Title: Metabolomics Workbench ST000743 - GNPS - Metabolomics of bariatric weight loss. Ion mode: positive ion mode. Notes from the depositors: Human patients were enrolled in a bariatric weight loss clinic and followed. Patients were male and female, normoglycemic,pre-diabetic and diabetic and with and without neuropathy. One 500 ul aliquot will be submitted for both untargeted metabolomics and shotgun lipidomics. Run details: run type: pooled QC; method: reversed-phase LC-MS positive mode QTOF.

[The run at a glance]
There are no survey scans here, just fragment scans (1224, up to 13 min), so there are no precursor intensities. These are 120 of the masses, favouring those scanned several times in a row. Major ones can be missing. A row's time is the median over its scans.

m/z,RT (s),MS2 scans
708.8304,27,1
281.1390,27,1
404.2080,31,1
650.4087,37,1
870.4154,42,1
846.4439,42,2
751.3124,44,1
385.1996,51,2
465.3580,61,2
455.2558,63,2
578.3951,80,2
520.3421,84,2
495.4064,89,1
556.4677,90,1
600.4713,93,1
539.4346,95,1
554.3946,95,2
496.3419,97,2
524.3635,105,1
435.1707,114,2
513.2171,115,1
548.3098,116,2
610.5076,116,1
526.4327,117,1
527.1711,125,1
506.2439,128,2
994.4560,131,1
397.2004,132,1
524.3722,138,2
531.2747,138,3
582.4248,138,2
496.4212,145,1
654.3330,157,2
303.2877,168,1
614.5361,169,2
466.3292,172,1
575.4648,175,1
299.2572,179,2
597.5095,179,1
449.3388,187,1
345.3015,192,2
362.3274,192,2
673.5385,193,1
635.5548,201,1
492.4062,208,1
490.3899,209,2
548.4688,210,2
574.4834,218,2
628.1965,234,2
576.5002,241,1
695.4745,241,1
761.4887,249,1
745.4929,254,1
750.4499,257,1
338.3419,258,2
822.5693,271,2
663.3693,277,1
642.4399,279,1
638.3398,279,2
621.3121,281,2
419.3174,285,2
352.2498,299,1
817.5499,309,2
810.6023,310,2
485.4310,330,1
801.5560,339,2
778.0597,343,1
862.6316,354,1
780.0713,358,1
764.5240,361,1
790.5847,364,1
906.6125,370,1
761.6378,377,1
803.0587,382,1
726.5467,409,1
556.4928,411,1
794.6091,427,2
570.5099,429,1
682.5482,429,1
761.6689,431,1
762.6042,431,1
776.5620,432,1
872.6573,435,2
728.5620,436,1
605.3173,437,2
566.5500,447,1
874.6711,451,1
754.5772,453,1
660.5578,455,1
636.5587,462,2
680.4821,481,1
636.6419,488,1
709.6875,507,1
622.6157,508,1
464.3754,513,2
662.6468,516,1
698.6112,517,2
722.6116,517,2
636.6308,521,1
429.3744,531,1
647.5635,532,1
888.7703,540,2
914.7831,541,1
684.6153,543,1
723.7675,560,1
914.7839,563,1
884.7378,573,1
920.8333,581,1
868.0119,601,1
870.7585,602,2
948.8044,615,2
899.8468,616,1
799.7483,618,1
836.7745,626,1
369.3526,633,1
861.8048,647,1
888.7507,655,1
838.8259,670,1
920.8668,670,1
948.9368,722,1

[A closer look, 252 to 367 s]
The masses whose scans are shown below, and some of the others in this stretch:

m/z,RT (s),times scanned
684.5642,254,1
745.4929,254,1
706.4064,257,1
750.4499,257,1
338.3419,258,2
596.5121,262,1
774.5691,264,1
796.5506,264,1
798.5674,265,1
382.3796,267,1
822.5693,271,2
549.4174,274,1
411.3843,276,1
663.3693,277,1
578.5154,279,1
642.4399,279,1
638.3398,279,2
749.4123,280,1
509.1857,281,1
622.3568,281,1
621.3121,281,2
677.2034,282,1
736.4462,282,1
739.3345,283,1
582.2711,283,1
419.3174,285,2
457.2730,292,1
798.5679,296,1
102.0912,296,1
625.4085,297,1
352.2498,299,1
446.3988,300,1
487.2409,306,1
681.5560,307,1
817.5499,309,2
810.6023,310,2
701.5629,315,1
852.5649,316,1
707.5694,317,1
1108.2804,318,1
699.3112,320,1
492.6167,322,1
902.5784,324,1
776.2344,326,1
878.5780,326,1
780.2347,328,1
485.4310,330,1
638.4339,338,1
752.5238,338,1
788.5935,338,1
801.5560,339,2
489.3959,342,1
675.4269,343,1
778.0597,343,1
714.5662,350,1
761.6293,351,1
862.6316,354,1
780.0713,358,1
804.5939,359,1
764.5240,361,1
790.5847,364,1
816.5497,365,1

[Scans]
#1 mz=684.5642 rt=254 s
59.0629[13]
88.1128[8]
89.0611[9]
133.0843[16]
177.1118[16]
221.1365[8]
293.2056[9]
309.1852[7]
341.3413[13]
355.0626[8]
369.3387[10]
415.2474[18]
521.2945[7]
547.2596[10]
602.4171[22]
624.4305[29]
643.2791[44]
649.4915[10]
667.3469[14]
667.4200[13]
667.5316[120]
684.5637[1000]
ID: Tentative composition C36H78NO10+. This scan alone may not settle the call.

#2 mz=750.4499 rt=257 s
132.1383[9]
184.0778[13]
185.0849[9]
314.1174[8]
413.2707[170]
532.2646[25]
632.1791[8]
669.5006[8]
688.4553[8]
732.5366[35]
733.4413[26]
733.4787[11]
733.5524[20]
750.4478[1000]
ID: Tentatively CC(C)(C)c1cc(Cn2c(=O)n(Cc3cc(C(C)(C)C)c(O)c(C(C)(C)C)c3)c(=O)n(Cc3cc(C(C)(C)C)c(O)c(C(C)(C)C)c3)c2=O)ccc1O (C44H61N3O6, [M+Na]+). This ion alone may not settle the call. (p = 0.60).
Fragment ions: 750.4478 = C44H61N3NaO6+ (precursor) | 733.4413 = C44H60N3NaO5+• | 532.2646 = C30H39NNaO6+ | 314.1174 = C21H16NO2+ | 132.1383 = C7H18NO+

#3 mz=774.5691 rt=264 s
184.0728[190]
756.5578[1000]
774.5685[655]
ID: Tentatively the lipid PC 34:2;O (C42H80NO9P, [M+H]+). This scan alone may not settle the call. (p = 0.70).
Fragment ions: 774.5685 = C42H81NO9P+ (precursor) | 756.5578 = C42H79NO8P+ (H2O lost) | 184.0728 = C5H15NO4P+

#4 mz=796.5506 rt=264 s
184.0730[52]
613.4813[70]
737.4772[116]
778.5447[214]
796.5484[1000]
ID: Elutes with scan 3, and the two masses fit one molecule, C42H80NO9P, as [M+H]+ there and [M+Na]+ here. From this scan alone: Tentative composition C44H79NO9P+. (p = 0.58).
Fragment ions: 796.5484 = C44H79NO9P+ (precursor) | 737.4772 = C41H70O9P+ (C3H9N lost) | 184.0730 = C5H15NO4P+

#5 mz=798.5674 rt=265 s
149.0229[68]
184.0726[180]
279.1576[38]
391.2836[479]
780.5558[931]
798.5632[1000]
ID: Likely formula C44H80NO9P ([M+H]+, ion C44H81NO9P+). (p = 0.91).
Fragment ions: 798.5632 = C44H81NO9P+ (precursor) | 780.5558 = C44H79NO8P+ (H2O lost) | 391.2836 = C24H39O4+ | 279.1576 = C16H23O4+ | 184.0726 = C5H15NO4P+ | 149.0229 = C8H5O3+

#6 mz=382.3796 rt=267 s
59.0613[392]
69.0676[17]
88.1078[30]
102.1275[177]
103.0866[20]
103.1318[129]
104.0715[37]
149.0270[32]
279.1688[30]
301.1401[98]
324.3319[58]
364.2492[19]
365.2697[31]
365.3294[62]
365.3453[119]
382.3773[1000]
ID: Fragments with one fitting formula: 104.0715 C4H10NO2+, 103.0866 C4H11N2O+, 102.1275 C6H16N+, 59.0613 C2H7N2+.

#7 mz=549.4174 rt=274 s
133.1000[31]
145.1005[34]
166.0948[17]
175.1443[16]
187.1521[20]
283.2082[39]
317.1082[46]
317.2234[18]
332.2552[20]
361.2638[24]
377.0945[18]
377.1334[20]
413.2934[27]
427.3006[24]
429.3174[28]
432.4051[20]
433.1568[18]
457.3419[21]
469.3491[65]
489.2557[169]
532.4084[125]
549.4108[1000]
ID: Tentative composition C33H57O6+.

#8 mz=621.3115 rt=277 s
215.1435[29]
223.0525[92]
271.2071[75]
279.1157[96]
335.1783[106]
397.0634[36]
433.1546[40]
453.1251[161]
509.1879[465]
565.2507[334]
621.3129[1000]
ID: Likely formula C33H50O7P2 ([M+H]+, ion C33H51O7P2+). (p = 0.95).
Fragment ions: 621.3129 = C33H51O7P2+ (precursor) | 565.2507 = C29H43O7P2+ (C4H8 lost) | 509.1879 = C25H35O7P2+ | 453.1251 = C21H27O7P2+ | 433.1546 = C19H31O7P2+ | 271.2071 = C19H27O+ | 223.0525 = C11H12O3P+ | 215.1435 = C15H19O+

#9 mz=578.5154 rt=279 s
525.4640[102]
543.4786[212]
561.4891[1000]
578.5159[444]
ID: Likely formula C36H64O4 ([M+NH4]+, ion C36H68NO4+). (p = 0.86).
Fragment ions: 578.5159 = C36H68NO4+ (precursor) | 561.4891 = C36H65O4+ (NH3 lost) | 543.4786 = C36H63O3+ (H2O + NH3 lost) | 525.4640 = C36H61O2+ (2 H2O + NH3 lost)

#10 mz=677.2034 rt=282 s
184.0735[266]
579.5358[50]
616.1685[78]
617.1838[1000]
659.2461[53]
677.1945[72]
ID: Candidate ion formulas, none certain: C39H33O11+ 0.16.

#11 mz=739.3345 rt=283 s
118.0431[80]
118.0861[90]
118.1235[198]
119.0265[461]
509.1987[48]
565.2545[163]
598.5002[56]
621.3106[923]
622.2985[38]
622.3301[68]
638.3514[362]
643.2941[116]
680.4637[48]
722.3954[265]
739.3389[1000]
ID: Fragments with one fitting formula: 118.1235 C6H16NO+, 118.0861 C5H12NO2+.

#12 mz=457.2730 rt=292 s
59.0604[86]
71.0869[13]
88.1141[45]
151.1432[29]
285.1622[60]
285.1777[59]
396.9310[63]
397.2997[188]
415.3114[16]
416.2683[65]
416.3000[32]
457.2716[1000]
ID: Composition C26H42KO4+; not identified further. This ion alone may not settle the call.

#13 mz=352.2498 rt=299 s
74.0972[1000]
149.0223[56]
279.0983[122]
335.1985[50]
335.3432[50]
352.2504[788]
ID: Composition C20H34NO4+; not identified further. (p = 0.95).
Fragment ions: 352.2504 = C20H34NO4+ (precursor) | 149.0223 = C8H5O3+ | 74.0972 = C4H12N+

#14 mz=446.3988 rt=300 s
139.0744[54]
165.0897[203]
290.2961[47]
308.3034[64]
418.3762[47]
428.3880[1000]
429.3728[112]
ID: Tentative composition C29H52NO2+. (p = 0.73).
Fragment ions: 429.3728 = C29H49O2+ (NH3 lost) | 428.3880 = C29H50NO+ (H2O lost) | 139.0744 = C8H11O2+
Chance of each structure for C29H51NO2 [M+H]+: 0.10 Cc1c(C)c2c(c(C)c1NO)CCC(C)(CCCC(C)CCCC(C)CCCC(C)C)O2 | 0.04 Cc1c(N)c(C)c2c(c1CO)OC(C)(CCCC(C)CCCC(C)CCCC(C)C)CC2 (in silico) | 0.86 other

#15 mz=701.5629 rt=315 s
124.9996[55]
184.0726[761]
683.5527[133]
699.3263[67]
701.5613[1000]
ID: Lipid: SM 34:2;O2 (C39H77N2O6P, [M+H]+). Sum composition; the individual chains are not resolved.
Fragment ions: 701.5613 = C39H78N2O6P+ (precursor) | 184.0726 = C5H15NO4P+ | 124.9996 = C2H6O4P+

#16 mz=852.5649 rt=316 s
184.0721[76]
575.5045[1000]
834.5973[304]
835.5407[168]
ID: Likely formula C43H79O13P ([M+NH4]+, ion C43H83NO13P+). (p = 0.97).
Fragment ions: 575.5045 = C37H67O4+ | 184.0721 = C5H15NO4P+

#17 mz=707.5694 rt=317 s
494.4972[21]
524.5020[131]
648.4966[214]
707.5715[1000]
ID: Candidate ion formulas, none certain: C38H80N2O7P+ 0.09.

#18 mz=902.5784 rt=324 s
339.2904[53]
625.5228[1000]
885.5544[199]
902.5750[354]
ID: Composition C47H85NO13P+; not identified further. (p = 1.00).
Fragment ions: 902.5750 = C47H85NO13P+ (precursor) | 339.2904 = C21H39O3+

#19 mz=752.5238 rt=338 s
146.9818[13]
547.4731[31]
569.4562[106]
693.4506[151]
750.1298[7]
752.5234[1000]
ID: Composition C40H76NNaO8P+; not identified further.

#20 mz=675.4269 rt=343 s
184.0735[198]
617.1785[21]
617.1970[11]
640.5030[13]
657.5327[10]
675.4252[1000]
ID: Candidate ion formulas, none certain: C42H59O7+ 0.09.

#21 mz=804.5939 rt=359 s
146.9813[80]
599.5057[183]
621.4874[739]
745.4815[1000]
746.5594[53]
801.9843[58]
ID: Tentative composition C47H83NO7P+. This spectrum alone may not be enough to confirm it.

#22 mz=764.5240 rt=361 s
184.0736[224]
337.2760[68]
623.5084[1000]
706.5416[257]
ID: Composition C43H75NO8P+; not identified further.

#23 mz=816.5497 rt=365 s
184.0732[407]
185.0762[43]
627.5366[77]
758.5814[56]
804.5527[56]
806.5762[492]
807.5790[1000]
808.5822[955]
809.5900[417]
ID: Tentative composition C45H80NNaO8P+. This scan alone may not settle the call. Some main peaks are unassigned, so the spectrum may be mixed.

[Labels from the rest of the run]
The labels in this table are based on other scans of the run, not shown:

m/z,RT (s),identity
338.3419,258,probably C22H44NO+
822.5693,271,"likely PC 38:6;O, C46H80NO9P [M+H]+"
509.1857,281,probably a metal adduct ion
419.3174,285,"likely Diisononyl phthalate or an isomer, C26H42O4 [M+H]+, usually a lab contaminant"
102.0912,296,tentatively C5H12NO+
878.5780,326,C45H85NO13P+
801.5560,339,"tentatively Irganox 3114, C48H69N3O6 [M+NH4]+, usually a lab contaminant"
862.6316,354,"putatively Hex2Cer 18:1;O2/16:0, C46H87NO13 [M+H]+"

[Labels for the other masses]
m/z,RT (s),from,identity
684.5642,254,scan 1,tentatively C36H78NO10+
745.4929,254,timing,"probably [M+NH4]+ of the molecule that gives 750.4499 (C44H61N3O6), usually a lab contaminant"
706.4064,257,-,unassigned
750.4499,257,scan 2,"tentatively CC(C)(C)c1cc(Cn2c(=O)n(Cc3cc(C(C)(C)C)c(O)c(C(C)(C)C)c3)c(=O)n(Cc3cc(C(C)(C)C)c(O)c(C(C)(C)C)c3)c2=O)ccc1O, C44H61N3O6 [M+Na]+, usually a lab contaminant"
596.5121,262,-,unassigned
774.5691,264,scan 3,"tentatively PC 34:2;O, C42H80NO9P [M+H]+"
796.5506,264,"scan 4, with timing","tentatively C44H79NO9P+, though it may just be [M+Na]+ of the molecule that gives 774.5691 (tentatively PC 34:2;O)"
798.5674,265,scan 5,probably C44H80NO9P [M+H]+
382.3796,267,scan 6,unassigned
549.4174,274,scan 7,tentatively C33H57O6+
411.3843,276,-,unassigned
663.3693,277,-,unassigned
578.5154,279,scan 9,probably C36H64O4 [M+NH4]+
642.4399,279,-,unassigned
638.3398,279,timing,probably [M+NH4]+ of the molecule that gives 621.3121 (C33H50O7P2)
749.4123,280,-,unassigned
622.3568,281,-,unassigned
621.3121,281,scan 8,probably C33H50O7P2 [M+H]+
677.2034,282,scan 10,unassigned
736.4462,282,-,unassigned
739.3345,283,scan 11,unassigned
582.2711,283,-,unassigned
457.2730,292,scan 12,probably C26H42KO4+
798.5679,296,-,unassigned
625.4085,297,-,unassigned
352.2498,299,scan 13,C20H34NO4+
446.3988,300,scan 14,tentatively C29H52NO2+
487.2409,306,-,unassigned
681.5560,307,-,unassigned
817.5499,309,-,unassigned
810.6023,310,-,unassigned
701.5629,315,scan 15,"SM 34:2;O2, C39H77N2O6P [M+H]+"
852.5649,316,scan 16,probably C43H79O13P [M+NH4]+
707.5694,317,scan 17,unassigned
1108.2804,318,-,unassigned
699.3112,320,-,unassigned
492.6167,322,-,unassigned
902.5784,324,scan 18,C47H85NO13P+
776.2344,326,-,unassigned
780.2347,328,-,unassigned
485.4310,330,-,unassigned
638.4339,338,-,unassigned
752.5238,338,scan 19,probably C40H76NNaO8P+
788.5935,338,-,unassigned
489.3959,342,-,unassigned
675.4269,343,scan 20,unassigned
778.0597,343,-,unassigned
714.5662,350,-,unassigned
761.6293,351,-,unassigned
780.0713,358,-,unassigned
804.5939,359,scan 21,tentatively C47H83NO7P+
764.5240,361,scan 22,probably C43H75NO8P+
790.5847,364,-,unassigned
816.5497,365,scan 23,tentatively C45H80NNaO8P+ (the spectrum may be mixed)

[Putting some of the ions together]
- At 257 s, 2 masses probably come from one molecule, tentatively CC(C)(C)c1cc(Cn2c(=O)n(Cc3cc(C(C)(C)C)c(O)c(C(C)(C)C)c3)c(=O)n(Cc3cc(C(C)(C)C)c(O)c(C(C)(C)C)c3)c2=O)ccc1O (C44H61N3O6), usually a lab contaminant: 750.4499 [M+Na]+ and 745.4929 [M+NH4]+.
- At 281 s, 2 masses probably come from one molecule, C33H50O7P2: 621.3121 [M+H]+ and 638.3398 [M+NH4]+.